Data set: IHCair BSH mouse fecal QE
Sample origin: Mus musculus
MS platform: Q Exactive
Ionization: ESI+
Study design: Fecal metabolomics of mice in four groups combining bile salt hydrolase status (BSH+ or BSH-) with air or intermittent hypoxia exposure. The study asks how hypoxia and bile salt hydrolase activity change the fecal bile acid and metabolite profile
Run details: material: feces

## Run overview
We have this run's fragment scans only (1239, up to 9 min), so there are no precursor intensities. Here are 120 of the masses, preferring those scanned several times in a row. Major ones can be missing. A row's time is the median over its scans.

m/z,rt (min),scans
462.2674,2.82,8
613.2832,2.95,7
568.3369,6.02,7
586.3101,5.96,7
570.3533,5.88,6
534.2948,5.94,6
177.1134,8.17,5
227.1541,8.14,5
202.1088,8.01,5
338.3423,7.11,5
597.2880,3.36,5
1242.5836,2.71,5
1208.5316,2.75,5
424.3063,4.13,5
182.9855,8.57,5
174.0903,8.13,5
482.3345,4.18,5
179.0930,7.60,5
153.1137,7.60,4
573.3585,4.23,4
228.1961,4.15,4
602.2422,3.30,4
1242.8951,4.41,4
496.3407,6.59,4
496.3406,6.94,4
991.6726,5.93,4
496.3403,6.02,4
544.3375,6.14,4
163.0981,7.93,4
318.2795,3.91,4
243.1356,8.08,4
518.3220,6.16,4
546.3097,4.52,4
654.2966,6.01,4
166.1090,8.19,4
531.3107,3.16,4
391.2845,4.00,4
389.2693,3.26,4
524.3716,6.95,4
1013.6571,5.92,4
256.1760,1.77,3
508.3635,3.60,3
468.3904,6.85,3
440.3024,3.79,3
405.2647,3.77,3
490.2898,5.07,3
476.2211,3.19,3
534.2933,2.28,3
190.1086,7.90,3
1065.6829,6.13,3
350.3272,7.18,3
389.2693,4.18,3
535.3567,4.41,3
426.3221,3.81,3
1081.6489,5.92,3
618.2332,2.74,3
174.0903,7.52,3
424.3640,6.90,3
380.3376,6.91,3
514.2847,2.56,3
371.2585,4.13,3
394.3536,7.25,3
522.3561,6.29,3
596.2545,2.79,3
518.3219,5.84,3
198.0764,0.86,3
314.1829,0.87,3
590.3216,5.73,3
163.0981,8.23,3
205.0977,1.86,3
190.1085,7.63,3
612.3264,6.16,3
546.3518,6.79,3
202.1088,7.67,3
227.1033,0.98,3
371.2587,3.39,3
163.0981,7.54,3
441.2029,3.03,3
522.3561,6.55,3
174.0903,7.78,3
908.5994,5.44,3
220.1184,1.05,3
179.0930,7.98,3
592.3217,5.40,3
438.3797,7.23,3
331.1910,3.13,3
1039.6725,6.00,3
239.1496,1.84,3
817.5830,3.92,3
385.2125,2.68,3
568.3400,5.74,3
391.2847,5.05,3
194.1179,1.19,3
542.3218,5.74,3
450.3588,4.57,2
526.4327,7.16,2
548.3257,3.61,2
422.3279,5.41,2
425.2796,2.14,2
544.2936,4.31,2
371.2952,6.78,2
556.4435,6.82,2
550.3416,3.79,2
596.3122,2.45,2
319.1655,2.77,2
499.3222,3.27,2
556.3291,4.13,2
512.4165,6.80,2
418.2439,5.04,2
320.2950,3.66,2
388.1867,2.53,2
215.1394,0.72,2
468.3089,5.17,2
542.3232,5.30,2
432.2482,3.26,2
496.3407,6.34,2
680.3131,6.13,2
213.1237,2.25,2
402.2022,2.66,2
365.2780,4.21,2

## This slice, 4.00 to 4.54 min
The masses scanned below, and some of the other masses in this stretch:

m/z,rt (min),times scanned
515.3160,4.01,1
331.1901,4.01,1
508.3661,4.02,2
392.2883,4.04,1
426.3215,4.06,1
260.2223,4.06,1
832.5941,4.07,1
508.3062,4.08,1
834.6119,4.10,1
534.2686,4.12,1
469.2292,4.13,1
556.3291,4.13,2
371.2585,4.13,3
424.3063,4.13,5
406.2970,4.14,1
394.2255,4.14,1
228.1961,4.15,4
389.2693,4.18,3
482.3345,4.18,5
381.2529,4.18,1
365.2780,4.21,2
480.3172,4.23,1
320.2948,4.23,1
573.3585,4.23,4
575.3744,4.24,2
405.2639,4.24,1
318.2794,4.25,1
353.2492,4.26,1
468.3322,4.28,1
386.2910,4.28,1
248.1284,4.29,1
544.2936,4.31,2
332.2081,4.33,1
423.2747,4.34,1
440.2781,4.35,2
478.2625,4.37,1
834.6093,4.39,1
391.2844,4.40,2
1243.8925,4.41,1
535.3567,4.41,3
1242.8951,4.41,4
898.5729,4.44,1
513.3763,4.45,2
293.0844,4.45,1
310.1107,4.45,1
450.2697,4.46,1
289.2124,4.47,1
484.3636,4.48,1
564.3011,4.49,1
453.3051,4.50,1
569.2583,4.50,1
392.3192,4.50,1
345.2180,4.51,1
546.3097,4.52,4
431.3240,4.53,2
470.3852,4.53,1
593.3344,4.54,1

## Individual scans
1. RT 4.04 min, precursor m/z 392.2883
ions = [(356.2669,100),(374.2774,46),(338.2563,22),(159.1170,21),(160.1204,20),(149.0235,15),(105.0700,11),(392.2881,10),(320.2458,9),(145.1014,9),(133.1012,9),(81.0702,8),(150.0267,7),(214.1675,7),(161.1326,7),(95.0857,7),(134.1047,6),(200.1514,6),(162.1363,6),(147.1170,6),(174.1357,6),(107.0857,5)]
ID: Composition C24H39O4+; not identified further. What was isolated is the M+1 isotope of that ion.

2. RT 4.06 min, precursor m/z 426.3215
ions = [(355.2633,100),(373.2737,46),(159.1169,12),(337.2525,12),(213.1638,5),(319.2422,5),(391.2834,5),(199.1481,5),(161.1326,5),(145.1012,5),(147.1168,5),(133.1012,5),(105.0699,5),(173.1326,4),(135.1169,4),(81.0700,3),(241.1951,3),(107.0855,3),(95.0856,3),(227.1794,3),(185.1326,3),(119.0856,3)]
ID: Composition C24H44NO5+; not identified further. Class: Steroids and steroid derivatives.
Fragment ions: 105.0699 = C8H9+; 133.1012 = C10H13+; 145.1012 = C11H13+; 147.1168 = C11H15+; 159.1169 = C12H15+; 161.1326 = C12H17+; 173.1326 = C13H17+; 199.1481 = C15H19+; 213.1638 = C16H21+; 337.2525 = C24H33O+; 355.2633 = C24H35O2+; 373.2737 = C24H37O3+ loss of 2 H2O + NH3; 391.2834 = C24H39O4+ loss of H2O + NH3

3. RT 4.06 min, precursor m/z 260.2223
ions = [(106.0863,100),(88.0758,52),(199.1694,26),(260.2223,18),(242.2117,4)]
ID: Likely N,N-bis(2-hydroxyethyl)decanamide, CCCCCCCCCC(=O)N(CCO)CCO (C14H29NO3, [M+H]+). Class: Fatty Acyls.
Chance of each structure for C14H29NO3 [M+H]+: N,N-bis(2-hydroxyethyl)decanamide, CCCCCCCCCC(=O)N(CCO)CCO (0.77); not listed (0.23)
Fragment ions: 88.0758 = C4H10NO+; 106.0863 = C4H12NO2+; 199.1694 = C12H23O2+ loss of C2H7NO; 242.2117 = C14H28NO2+ loss of H2O; 260.2223 = C14H30NO3+ precursor

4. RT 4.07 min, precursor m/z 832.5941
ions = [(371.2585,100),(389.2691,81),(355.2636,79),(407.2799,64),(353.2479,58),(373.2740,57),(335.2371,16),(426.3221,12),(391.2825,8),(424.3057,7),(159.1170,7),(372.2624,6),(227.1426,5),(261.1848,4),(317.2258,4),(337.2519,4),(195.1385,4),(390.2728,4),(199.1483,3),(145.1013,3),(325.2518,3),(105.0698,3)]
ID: Best ion formula, uncertain: C48H82NO10+.
Fragment ions: 159.1170 = C12H15+; 195.1385 = C12H19O2+; 227.1426 = C16H19O+; 261.1848 = C17H25O2+; 317.2258 = C24H29+; 335.2371 = C24H31O+; 337.2519 = C24H33O+; 353.2479 = C24H33O2+; 355.2636 = C24H35O2+; 371.2585 = C24H35O3+; 373.2740 = C24H37O3+; 389.2691 = C24H37O4+; 407.2799 = C24H39O5+; 424.3057 = C24H42NO5+; 426.3221 = C24H44NO5+

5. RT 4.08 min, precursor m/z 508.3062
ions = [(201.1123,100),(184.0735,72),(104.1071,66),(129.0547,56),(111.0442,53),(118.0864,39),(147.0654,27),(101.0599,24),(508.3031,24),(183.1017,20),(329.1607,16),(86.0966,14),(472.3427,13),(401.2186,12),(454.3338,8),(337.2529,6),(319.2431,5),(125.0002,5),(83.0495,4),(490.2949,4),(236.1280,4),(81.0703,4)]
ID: Tentative formulas, best first: C31H42NO5+, score 0.90. Assuming C31H42NO5+: assigned ions: 490.2949 C31H40NO4+, 337.2529 C24H33O+, 319.2431 C24H31+, 236.1280 C13H18NO3+, 201.1123 C10H17O4+, 183.1017 C10H15O3+, 147.0654 C6H11O4+, 129.0547 C6H9O3+, 118.0864 C5H12NO2+, 111.0442 C6H7O2+, 104.1071 C5H14NO+, 101.0599 C5H9O2+, 86.0966 C5H12N+, 83.0495 C5H7O+, 81.0703 C6H9+.

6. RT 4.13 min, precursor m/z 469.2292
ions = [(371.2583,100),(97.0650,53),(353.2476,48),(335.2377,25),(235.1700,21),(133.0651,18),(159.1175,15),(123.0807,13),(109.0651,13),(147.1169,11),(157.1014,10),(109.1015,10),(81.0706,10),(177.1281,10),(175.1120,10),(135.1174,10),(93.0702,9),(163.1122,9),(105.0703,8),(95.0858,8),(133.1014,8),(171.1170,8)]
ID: Likely formula C24H36O7S ([M+H]+, ion C24H37O7S+). Class: Steroids and steroid derivatives.
Fragment ions: 81.0706 = C6H9+; 93.0702 = C7H9+; 95.0858 = C7H11+; 97.0650 = C6H9O+; 105.0703 = C8H9+; 109.0651 = C7H9O+; 109.1015 = C8H13+; 123.0807 = C8H11O+; 133.0651 = C9H9O+; 133.1014 = C10H13+; 135.1174 = C10H15+; 147.1169 = C11H15+; 157.1014 = C12H13+; 159.1175 = C12H15+; 163.1122 = C11H15O+; 171.1170 = C13H15+; 175.1120 = C12H15O+; 177.1281 = C12H17O+; 235.1700 = C15H23O2+; 371.2583 = C24H35O3+ loss of H2O4S

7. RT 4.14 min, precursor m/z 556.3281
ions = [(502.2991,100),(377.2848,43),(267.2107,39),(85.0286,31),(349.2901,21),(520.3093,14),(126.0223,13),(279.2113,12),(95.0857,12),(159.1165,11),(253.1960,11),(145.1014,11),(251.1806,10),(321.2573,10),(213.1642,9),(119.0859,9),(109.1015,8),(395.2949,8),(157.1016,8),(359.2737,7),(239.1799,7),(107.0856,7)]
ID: Likely formula C29H49NO7S ([M+H]+, ion C29H50NO7S+). Class: Steroids and steroid derivatives.
Fragment ions: 85.0286 = C4H5O2+; 95.0857 = C7H11+; 107.0856 = C8H11+; 109.1015 = C8H13+; 119.0859 = C9H11+; 126.0223 = C2H8NO3S+; 145.1014 = C11H13+; 157.1016 = C12H13+; 159.1165 = C12H15+; 213.1642 = C16H21+; 239.1799 = C18H23+; 251.1806 = C19H23+; 253.1960 = C19H25+; 267.2107 = C20H27+; 279.2113 = C21H27+; 349.2901 = C26H37+; 359.2737 = C27H35+; 377.2848 = C27H37O+; 395.2949 = C27H39O2+; 502.2991 = C29H44NO4S+ loss of 3 H2O; 520.3093 = C29H46NO5S+ loss of 2 H2O

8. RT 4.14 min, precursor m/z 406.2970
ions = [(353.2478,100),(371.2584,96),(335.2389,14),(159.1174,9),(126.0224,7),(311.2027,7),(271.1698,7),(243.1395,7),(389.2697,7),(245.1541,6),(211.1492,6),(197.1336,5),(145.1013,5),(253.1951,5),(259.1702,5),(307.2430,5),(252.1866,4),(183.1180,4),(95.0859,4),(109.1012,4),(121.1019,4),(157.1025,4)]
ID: Tentatively 3,12-Diketocholanic acid, CC(CCC(=O)O)C1CCC2C3CCC4CC(=O)CCC4(C)C3CC(=O)C12C (C24H36O4, [M+NH4]+). Class: Steroids and steroid derivatives.
Chance of each structure for C24H36O4 [M+NH4]+: 3,12-Diketocholanic acid, CC(CCC(=O)O)C1CCC2C3CCC4CC(=O)CCC4(C)C3CC(=O)C12C (0.55); 3beta-Hydroxy-19-oxochol-5-en-24-oic Acid, CC(CCC(=O)O)C1CCC2C3CC=C4CC(O)CCC4(C=O)C3CCC12C (0.04); CC(CCC(=O)O)C1CC(=O)C2=C3CCC4CC(O)CCC4(C)C3CCC21C (0.04); not listed (0.37)
Fragment ions: 95.0859 = C7H11+; 109.1012 = C8H13+; 145.1013 = C11H13+; 159.1174 = C12H15+; 183.1180 = C14H15+; 197.1336 = C15H17+; 211.1492 = C16H19+; 245.1541 = C16H21O2+; 259.1702 = C17H23O2+; 307.2430 = C23H31+; 335.2389 = C24H31O+; 353.2478 = C24H33O2+ loss of 2 H2O + NH3; 371.2584 = C24H35O3+ loss of H2O + NH3; 389.2697 = C24H37O4+ loss of NH3

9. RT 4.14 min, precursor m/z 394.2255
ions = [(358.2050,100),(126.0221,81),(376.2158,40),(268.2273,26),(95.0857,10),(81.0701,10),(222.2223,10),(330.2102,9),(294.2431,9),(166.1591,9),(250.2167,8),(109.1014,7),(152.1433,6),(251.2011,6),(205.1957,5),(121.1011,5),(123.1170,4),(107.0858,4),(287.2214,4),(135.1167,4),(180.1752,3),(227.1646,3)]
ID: Likely formula C18H35NO6S ([M+H]+, ion C18H36NO6S+).
Chance of each structure for C18H35NO6S [M+H]+: O=C(O)CCCCCCCCCCCCCCC(=O)NCCS(=O)(=O)O (in silico) (0.19); not listed (0.81)
Fragment ions: 81.0701 = C6H9+; 95.0857 = C7H11+; 107.0858 = C8H11+; 109.1014 = C8H13+; 121.1011 = C9H13+; 123.1170 = C9H15+; 126.0221 = C2H8NO3S+; 152.1433 = C10H18N+; 166.1591 = C11H20N+; 205.1957 = C15H25+; 222.2223 = C15H28N+; 250.2167 = C16H28NO+; 251.2011 = C16H27O2+; 268.2273 = C16H30NO2+; 287.2214 = C16H31O4+; 294.2431 = C18H32NO2+; 330.2102 = C17H32NO3S+ loss of CH2O2 + H2O; 358.2050 = C18H32NO4S+ loss of 2 H2O; 376.2158 = C18H34NO5S+ loss of H2O

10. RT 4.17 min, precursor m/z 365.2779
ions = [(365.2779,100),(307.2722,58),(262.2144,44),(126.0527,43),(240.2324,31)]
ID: [M+Na]+ of C19H38N2O3: Lauramidopropyl betaine, CCCCCCCCCCCC(=O)NCCC[N+](C)(C)CC(=O)[O-], or an isomer much like it. Class: Carboxylic acids and derivatives.
Fragment ions: 126.0527 = C4H9NNaO2+; 240.2324 = C15H30NO+; 262.2144 = C15H29NNaO+; 307.2722 = C17H36N2NaO+ loss of C2H2O2; 365.2779 = C19H38N2NaO3+ precursor

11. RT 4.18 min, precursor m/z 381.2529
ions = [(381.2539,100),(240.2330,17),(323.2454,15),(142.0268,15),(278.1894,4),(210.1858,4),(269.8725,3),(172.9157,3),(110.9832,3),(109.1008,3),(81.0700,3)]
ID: Comes out with scan 10, and together they fit one molecule, C19H38N2O3, as [M+Na]+ there and [M+K]+ here. From this scan alone: Precursor loses C2H8NO4P to 240.2330. Fragments with one fitting formula: 109.1008 C8H13+, 81.0700 C6H9+.

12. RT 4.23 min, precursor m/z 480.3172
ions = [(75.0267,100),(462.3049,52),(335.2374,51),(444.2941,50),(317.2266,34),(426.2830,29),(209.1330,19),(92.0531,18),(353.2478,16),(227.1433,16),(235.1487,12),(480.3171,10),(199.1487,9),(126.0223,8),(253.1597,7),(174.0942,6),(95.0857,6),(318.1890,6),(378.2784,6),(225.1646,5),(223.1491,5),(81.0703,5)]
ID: Likely formula C27H45NO4S ([M+H]+, ion C27H46NO4S+).
Chance of each structure for C27H45NO4S [M+H]+: CSCCNC(=O)CCC(C)C1CCC2C3C(O)CC4CC(O)CCC4(C)C3CC(=O)C12C (in silico) (0.14); not listed (0.86)
Fragment ions: 75.0267 = C3H7S+; 81.0703 = C6H9+; 92.0531 = C3H10NS+; 95.0857 = C7H11+; 126.0223 = C2H8NO3S+; 174.0942 = C8H16NOS+; 199.1487 = C15H19+; 209.1330 = C16H17+; 223.1491 = C17H19+; 225.1646 = C17H21+; 227.1433 = C16H19O+; 235.1487 = C18H19+; 253.1597 = C18H21O+; 317.2266 = C24H29+; 318.1890 = C19H28NOS+; 335.2374 = C24H31O+; 353.2478 = C24H33O2+; 378.2784 = C26H36NO+; 426.2830 = C27H40NOS+ loss of 3 H2O; 444.2941 = C27H42NO2S+ loss of 2 H2O; 462.3049 = C27H44NO3S+ loss of H2O; 480.3171 = C27H46NO4S+ precursor

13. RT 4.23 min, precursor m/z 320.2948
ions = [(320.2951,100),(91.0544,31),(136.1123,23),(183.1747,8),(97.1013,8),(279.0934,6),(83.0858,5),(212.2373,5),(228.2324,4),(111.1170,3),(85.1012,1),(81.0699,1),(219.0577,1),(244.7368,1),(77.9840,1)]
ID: Likely formula C21H38NO ([M]+, ion C21H38NO+). Class: Benzene and substituted derivatives.
Fragment ions: 83.0858 = C6H11+; 91.0544 = C7H7+; 97.1013 = C7H13+; 111.1170 = C8H15+; 136.1123 = C9H14N+; 183.1747 = C12H23O+; 212.2373 = C14H30N+; 228.2324 = C14H30NO+ loss of C7H8; 320.2951 = C21H38NO+ precursor

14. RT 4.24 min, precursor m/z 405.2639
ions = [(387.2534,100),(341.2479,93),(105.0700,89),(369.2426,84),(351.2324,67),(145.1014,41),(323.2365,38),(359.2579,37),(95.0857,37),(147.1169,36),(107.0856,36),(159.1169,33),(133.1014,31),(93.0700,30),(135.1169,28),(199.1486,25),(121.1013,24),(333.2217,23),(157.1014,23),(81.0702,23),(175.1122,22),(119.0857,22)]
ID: Level 3: related to the [M+H]+ ion of 12-Ketolithocholic acid, CC(CCC(=O)O)C1CCC2C3CCC4CC(O)CCC4(C)C3CC(=O)C12C, with +O -H2 (+13.9793 Da). That gives C24H36O5 ([M+H]+). The scaffold is a hypothesis.
Fragment ions: 81.0702 = C6H9+; 93.0700 = C7H9+; 95.0857 = C7H11+; 105.0700 = C8H9+; 107.0856 = C8H11+; 119.0857 = C9H11+; 121.1013 = C9H13+; 133.1014 = C10H13+; 135.1169 = C10H15+; 145.1014 = C11H13+; 147.1169 = C11H15+; 157.1014 = C12H13+; 159.1169 = C12H15+; 175.1122 = C12H15O+; 199.1486 = C15H19+; 323.2365 = C23H31O+; 333.2217 = C24H29O+; 341.2479 = C23H33O2+ loss of CH2O2 + H2O; 351.2324 = C24H31O2+ loss of 3 H2O; 369.2426 = C24H33O3+ loss of 2 H2O; 387.2534 = C24H35O4+ loss of H2O

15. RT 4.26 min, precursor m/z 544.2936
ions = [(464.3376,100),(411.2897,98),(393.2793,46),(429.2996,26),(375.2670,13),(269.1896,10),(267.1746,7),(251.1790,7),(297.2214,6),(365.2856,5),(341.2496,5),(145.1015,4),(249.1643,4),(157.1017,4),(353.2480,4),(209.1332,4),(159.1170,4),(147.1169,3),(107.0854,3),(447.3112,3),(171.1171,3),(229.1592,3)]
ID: Best ion formula, uncertain: C27H46NO8S+.

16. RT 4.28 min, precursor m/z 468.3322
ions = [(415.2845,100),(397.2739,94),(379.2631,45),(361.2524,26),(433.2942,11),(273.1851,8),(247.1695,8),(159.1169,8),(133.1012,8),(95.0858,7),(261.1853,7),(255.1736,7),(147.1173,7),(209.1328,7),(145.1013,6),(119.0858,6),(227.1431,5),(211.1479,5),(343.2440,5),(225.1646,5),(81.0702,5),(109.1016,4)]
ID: Composition C26H46NO6+; not identified further.
Fragment ions: 81.0702 = C6H9+; 95.0858 = C7H11+; 109.1016 = C8H13+; 119.0858 = C9H11+; 133.1012 = C10H13+; 145.1013 = C11H13+; 147.1173 = C11H15+; 159.1169 = C12H15+; 209.1328 = C16H17+; 211.1479 = C16H19+; 225.1646 = C17H21+; 227.1431 = C16H19O+; 247.1695 = C16H23O2+; 255.1736 = C18H23O+; 261.1853 = C17H25O2+; 379.2631 = C26H35O2+; 397.2739 = C26H37O3+; 415.2845 = C26H39O4+ loss of 2 H2O + NH3; 433.2942 = C26H41O5+ loss of H2O + NH3

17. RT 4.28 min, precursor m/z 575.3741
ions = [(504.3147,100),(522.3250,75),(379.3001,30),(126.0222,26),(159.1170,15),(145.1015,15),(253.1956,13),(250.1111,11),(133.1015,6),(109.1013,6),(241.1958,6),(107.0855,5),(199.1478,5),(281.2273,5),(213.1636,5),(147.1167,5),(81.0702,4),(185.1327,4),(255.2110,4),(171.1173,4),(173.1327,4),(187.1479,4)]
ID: [M+NH4]+ of C29H51NO7S; a weak lead is CC(CCCC(C)C1CCC2C3C(O)CC4CC(O)CCC4(C)C3CC(O)C12C)C(=O)NCCS(=O)(=O)O or something close to it. Class: Steroids and steroid derivatives.
Chance of each structure for C29H51NO7S [M+NH4]+: CC(CCCC(C)C1CCC2C3C(O)CC4CC(O)CCC4(C)C3CC(O)C12C)C(=O)NCCS(=O)(=O)O (0.22); CC(CCCC(C)C1CCC2C3C(O)CC4CC(O)CC(O)C4(C)C3CCC12C)C(=O)NCCS(=O)(=O)O (0.03); not listed (0.75)
Fragment ions: 81.0702 = C6H9+; 107.0855 = C8H11+; 109.1013 = C8H13+; 126.0222 = C2H8NO3S+; 133.1015 = C10H13+; 145.1015 = C11H13+; 147.1167 = C11H15+; 159.1170 = C12H15+; 171.1173 = C13H15+; 185.1327 = C14H17+; 199.1478 = C15H19+; 213.1636 = C16H21+; 241.1958 = C18H25+; 250.1111 = C10H20NO4S+; 253.1956 = C19H25+; 255.2110 = C19H27+; 281.2273 = C21H29+; 504.3147 = C29H46NO4S+; 522.3250 = C29H48NO5S+ loss of 2 H2O + NH3

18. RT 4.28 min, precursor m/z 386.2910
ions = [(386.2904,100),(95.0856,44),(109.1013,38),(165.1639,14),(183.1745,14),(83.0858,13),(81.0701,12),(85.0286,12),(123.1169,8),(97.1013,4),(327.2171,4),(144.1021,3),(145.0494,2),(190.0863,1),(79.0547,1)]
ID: Composition C21H40NO5+; not identified further.
Fragment ions: 81.0701 = C6H9+; 83.0858 = C6H11+; 85.0286 = C4H5O2+; 95.0856 = C7H11+; 97.1013 = C7H13+; 109.1013 = C8H13+; 123.1169 = C9H15+; 144.1021 = C7H14NO2+; 145.0494 = C6H9O4+; 165.1639 = C12H21+; 183.1745 = C12H23O+; 327.2171 = C18H31O5+ loss of C3H9N; 386.2904 = C21H40NO5+ precursor

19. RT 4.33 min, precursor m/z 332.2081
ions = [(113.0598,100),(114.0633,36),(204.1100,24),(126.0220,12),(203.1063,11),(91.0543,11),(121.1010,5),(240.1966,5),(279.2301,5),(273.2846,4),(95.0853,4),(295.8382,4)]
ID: Fragments with one fitting formula: 121.1010 C9H13+, 91.0543 C7H7+.

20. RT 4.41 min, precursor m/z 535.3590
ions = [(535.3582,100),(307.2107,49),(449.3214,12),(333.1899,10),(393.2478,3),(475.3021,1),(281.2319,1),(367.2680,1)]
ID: Likely formula C25H48N6O5 ([M+Na]+, ion C25H48N6NaO5+).
Chance of each structure for C25H48N6O5 [M+Na]+: CC(C)OC(=O)NCCCCCCNC(=O)NCCCCCCNC(=O)NCCCCCCN=C=O (in silico) (0.14); not listed (0.86)
Fragment ions: 393.2478 = C18H34N4NaO4+; 449.3214 = C21H42N6NaO3+ loss of C4H6O2; 535.3582 = C25H48N6NaO5+ precursor

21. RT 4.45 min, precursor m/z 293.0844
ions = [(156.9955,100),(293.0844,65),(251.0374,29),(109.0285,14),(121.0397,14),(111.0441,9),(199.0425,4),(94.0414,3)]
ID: 4-((4-Isopropoxyphenyl)sulfonyl)phenol, CC(C)Oc1ccc(S(=O)(=O)c2ccc(O)cc2)cc1; C15H16O4S, [M+H]+. No standard was run. Class: Benzene and substituted derivatives.
Chance of each structure for C15H16O4S [M+H]+: 4-((4-Isopropoxyphenyl)sulfonyl)phenol, CC(C)Oc1ccc(S(=O)(=O)c2ccc(O)cc2)cc1 (0.91); not listed (0.09)
Fragment ions: 109.0285 = C6H5O2+; 111.0441 = C6H7O2+; 156.9955 = C6H5O3S+; 251.0374 = C12H11O4S+ loss of C3H6; 293.0844 = C15H17O4S+ precursor

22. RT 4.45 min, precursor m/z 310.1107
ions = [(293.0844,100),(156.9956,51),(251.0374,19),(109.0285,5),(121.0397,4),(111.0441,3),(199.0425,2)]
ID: Appears at about the same time as scan 21, and together they fit one molecule, C15H16O4S, as [M+H]+ there and [M+NH4]+ here. Tentatively 4-((4-Isopropoxyphenyl)sulfonyl)phenol, CC(C)Oc1ccc(S(=O)(=O)c2ccc(O)cc2)cc1 (C15H16O4S, [M+NH4]+). Class: Benzene and substituted derivatives.
Chance of each structure for C15H16O4S [M+NH4]+: 4-((4-Isopropoxyphenyl)sulfonyl)phenol, CC(C)Oc1ccc(S(=O)(=O)c2ccc(O)cc2)cc1 (0.60); not listed (0.40)
Fragment ions: 109.0285 = C6H5O2+; 156.9956 = C6H5O3S+; 251.0374 = C12H11O4S+ loss of C3H9N; 293.0844 = C15H17O4S+ loss of NH3

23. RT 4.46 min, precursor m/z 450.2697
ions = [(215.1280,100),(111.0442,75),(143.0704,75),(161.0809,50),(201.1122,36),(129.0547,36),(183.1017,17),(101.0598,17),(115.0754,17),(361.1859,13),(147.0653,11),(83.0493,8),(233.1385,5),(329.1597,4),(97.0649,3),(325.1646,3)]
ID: Likely formula C21H36O9 ([M+NH4]+, ion C21H40NO9+).
Fragment ions: 83.0493 = C5H7O+; 101.0598 = C5H9O2+; 111.0442 = C6H7O2+; 115.0754 = C6H11O2+; 129.0547 = C6H9O3+; 143.0704 = C7H11O3+; 147.0653 = C6H11O4+; 161.0809 = C7H13O4+; 183.1017 = C10H15O3+; 201.1122 = C10H17O4+; 215.1280 = C11H19O4+; 233.1385 = C11H21O5+; 361.1859 = C17H29O8+ loss of C4H11NO

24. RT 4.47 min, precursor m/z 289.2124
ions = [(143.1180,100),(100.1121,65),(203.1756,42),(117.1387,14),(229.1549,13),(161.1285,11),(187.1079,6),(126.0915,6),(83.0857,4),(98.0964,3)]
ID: Likely formula C14H28N2O4 ([M+H]+, ion C14H29N2O4+).
Chance of each structure for C14H28N2O4 [M+H]+: CC(C)OC(=O)NCCCCCCNC(=O)OC(C)C (0.19); not listed (0.81)
Fragment ions: 83.0857 = C6H11+; 100.1121 = C6H14N+; 117.1387 = C6H17N2+; 126.0915 = C7H12NO+; 143.1180 = C7H15N2O+; 161.1285 = C7H17N2O2+; 187.1079 = C8H15N2O3+; 203.1756 = C10H23N2O2+ loss of C4H6O2; 229.1549 = C11H21N2O3+ loss of C3H8O

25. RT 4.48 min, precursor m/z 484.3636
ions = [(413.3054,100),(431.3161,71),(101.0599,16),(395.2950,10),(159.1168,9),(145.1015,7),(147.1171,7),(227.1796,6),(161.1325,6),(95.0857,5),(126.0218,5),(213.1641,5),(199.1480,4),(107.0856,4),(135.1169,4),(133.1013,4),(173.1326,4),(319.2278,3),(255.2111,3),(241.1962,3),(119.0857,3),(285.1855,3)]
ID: Likely formula C27H46O6 ([M+NH4]+, ion C27H50NO6+).
Chance of each structure for C27H46O6 [M+NH4]+: CC(CCC(O)C(C)C(=O)O)C1CCC2C3C(O)CC4CC(O)CCC4(C)C3CC(O)C12C (0.09); CC(CCCC(CO)C(=O)O)C1CCC2C3C(O)CC4CC(O)CCC4(C)C3CC(O)C12C (0.08); CC(CCCC(C)C1CCC2C3C(O)CC4CC(O)CC(O)C4(C)C3CC(O)C12C)C(=O)O (0.03); not listed (0.80)
Fragment ions: 95.0857 = C7H11+; 101.0599 = C5H9O2+; 107.0856 = C8H11+; 135.1169 = C10H15+; 145.1015 = C11H13+; 147.1171 = C11H15+; 159.1168 = C12H15+; 161.1325 = C12H17+; 199.1480 = C15H19+; 213.1641 = C16H21+; 227.1796 = C17H23+; 395.2950 = C27H39O2+; 413.3054 = C27H41O3+; 431.3161 = C27H43O4+ loss of 2 H2O + NH3

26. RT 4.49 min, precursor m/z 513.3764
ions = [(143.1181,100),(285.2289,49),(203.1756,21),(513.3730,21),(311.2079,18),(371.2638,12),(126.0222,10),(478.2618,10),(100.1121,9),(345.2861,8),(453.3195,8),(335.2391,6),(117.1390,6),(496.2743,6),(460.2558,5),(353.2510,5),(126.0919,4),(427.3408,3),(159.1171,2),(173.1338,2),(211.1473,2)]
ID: Comes out with scan 20, and the two masses fit one molecule, C25H48N6O5, as [M+Na]+ there and [M+H]+ here. So this ion is probably C25H49N6O5+.
Fragment ions: 100.1121 = C6H14N+; 117.1390 = C6H17N2+; 126.0919 = C7H12NO+; 143.1181 = C7H15N2O+; 203.1756 = C10H23N2O2+; 285.2289 = C14H29N4O2+; 311.2079 = C15H27N4O3+; 345.2861 = C17H37N4O3+; 353.2510 = C13H33N6O5+; 371.2638 = C18H35N4O4+; 453.3195 = C22H41N6O4+ loss of C3H8O; 513.3730 = C25H49N6O5+ precursor

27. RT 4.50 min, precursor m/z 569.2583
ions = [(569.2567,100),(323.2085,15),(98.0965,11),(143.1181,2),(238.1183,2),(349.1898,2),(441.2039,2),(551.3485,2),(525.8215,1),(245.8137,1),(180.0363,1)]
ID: Composition C26H42NaO12+; not identified further. Another ion of the same compound would help confirm this.

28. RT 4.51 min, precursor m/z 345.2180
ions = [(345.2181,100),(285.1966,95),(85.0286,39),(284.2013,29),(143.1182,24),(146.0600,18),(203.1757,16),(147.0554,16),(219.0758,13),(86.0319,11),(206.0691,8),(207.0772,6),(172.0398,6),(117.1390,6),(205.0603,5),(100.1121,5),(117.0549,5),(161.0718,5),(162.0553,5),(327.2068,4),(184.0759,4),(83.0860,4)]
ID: Likely formula C20H28N2O3 ([M+H]+, ion C20H29N2O3+). A better scan would help confirm this.
Fragment ions: 85.0286 = C4H5O2+; 100.1121 = C6H14N+; 117.0549 = C5H9O3+; 117.1390 = C6H17N2+; 143.1182 = C7H15N2O+; 146.0600 = C9H8NO+; 147.0554 = C8H7N2O+; 161.0718 = C9H9N2O+; 162.0553 = C9H8NO2+; 172.0398 = C10H6NO2+; 203.1757 = C10H23N2O2+; 205.0603 = C10H9N2O3+; 207.0772 = C10H11N2O3+; 219.0758 = C11H11N2O3+; 284.2013 = C19H26NO+ loss of CH3NO2; 285.1966 = C18H25N2O+ loss of C2H4O2; 327.2068 = C20H27N2O2+ loss of H2O; 345.2181 = C20H29N2O3+ precursor

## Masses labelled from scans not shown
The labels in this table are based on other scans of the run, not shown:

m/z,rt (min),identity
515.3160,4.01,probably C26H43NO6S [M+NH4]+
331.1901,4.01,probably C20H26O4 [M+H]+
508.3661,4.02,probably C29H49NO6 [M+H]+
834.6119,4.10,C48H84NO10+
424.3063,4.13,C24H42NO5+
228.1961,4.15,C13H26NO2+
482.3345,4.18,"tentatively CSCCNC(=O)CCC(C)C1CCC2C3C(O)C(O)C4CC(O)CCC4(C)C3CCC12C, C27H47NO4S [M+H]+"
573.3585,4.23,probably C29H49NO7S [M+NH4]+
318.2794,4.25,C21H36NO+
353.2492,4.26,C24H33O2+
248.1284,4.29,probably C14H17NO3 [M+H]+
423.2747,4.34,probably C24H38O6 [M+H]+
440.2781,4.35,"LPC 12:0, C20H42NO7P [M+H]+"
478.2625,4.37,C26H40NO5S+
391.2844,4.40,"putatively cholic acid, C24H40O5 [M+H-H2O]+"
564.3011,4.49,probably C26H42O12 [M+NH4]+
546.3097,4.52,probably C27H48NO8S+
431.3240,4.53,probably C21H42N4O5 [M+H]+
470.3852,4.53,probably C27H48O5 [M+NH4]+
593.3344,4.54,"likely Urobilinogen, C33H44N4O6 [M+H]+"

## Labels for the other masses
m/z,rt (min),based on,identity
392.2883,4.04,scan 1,perhaps an isotope peak of C24H39O4+
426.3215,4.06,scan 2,C24H44NO5+
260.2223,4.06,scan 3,"likely N,N-bis(2-hydroxyethyl)decanamide, C14H29NO3 [M+H]+, usually a lab contaminant"
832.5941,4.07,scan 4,tentatively C48H82NO10+
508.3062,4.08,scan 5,no label
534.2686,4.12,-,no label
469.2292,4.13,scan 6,probably C24H36O7S [M+H]+
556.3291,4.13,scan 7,probably C29H49NO7S [M+H]+
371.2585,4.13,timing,"probably [M+H-H2O]+ of the molecule that gives 406.2970 (tentatively 3,12-Diketocholanic acid)"
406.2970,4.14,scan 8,"tentatively 3,12-Diketocholanic acid, C24H36O4 [M+NH4]+"
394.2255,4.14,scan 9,probably C18H35NO6S [M+H]+
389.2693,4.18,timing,"probably [M+H]+ of the molecule that gives 406.2970 (tentatively 3,12-Diketocholanic acid)"
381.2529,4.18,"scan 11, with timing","probably [M+K]+ of the molecule that gives 365.2780 (Lauramidopropyl betaine or an isomer), usually a lab contaminant"
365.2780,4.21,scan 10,"Lauramidopropyl betaine or an isomer, C19H38N2O3 [M+Na]+, usually a lab contaminant"
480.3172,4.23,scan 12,probably C27H45NO4S [M+H]+
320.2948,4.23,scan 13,probably C21H38NO [M]+
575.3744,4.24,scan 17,"tentatively CC(CCCC(C)C1CCC2C3C(O)CC4CC(O)CCC4(C)C3CC(O)C12C)C(=O)NCCS(=O)(=O)O or an isomer, C29H51NO7S [M+NH4]+"
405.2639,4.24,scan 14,probably C24H36O5 [M+H]+
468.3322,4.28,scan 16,C26H46NO6+
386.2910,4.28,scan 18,C21H40NO5+
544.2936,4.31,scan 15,tentatively C27H46NO8S+
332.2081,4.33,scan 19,no label
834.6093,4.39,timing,probably [2M+NH4]+ of the molecule that gives 391.2844 (putatively cholic acid)
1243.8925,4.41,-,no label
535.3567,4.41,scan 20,probably C25H48N6O5 [M+Na]+
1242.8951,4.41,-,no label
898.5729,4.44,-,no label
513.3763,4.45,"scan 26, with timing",probably [M+H]+ of the molecule that gives 535.3567 (C25H48N6O5)
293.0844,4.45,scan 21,"4-((4-Isopropoxyphenyl)sulfonyl)phenol, C15H16O4S [M+H]+, usually a lab contaminant"
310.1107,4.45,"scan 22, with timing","probably [M+NH4]+ of the molecule that gives 293.0844 (4-((4-Isopropoxyphenyl)sulfonyl)phenol), usually a lab contaminant"
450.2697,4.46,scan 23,probably C21H36O9 [M+NH4]+
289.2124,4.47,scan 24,probably C14H28N2O4 [M+H]+
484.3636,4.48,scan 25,probably C27H46O6 [M+NH4]+
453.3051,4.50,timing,probably [M+Na]+ of the molecule that gives 431.3240 (C21H42N4O5)
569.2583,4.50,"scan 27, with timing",probably [M+Na]+ of the molecule that gives 564.3011 (C26H42O12)
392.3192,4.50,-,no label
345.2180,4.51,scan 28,probably C20H28N2O3 [M+H]+

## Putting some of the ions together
- At 4.14 min, 3 masses probably come from one molecule, tentatively 3,12-Diketocholanic acid (C24H36O4): 406.2970 [M+NH4]+, 389.2693 [M+H]+ and 371.2585 [M+H-H2O]+.
- At 4.21 min, 2 masses probably come from one molecule, Lauramidopropyl betaine or an isomer (C19H38N2O3), usually a lab contaminant: 365.2780 [M+Na]+ and 381.2529 [M+K]+.
- At 4.40 min, 2 masses probably come from one molecule, putatively cholic acid (C24H40O5): 391.2844 [M+H-H2O]+ and 834.6093 [2M+NH4]+.
- At 4.41 min, 2 masses probably come from one molecule, C25H48N6O5: 535.3567 [M+Na]+ and 513.3763 [M+H]+.
- At 4.45 min, 2 masses probably come from one molecule, 4-((4-Isopropoxyphenyl)sulfonyl)phenol (C15H16O4S), usually a lab contaminant: 293.0844 [M+H]+ and 310.1107 [M+NH4]+.
- At 4.49 min, 2 masses probably come from one molecule, C26H42O12: 564.3011 [M+NH4]+ and 569.2583 [M+Na]+.
- At 4.53 min, 2 masses probably come from one molecule, C21H42N4O5: 431.3240 [M+H]+ and 453.3051 [M+Na]+.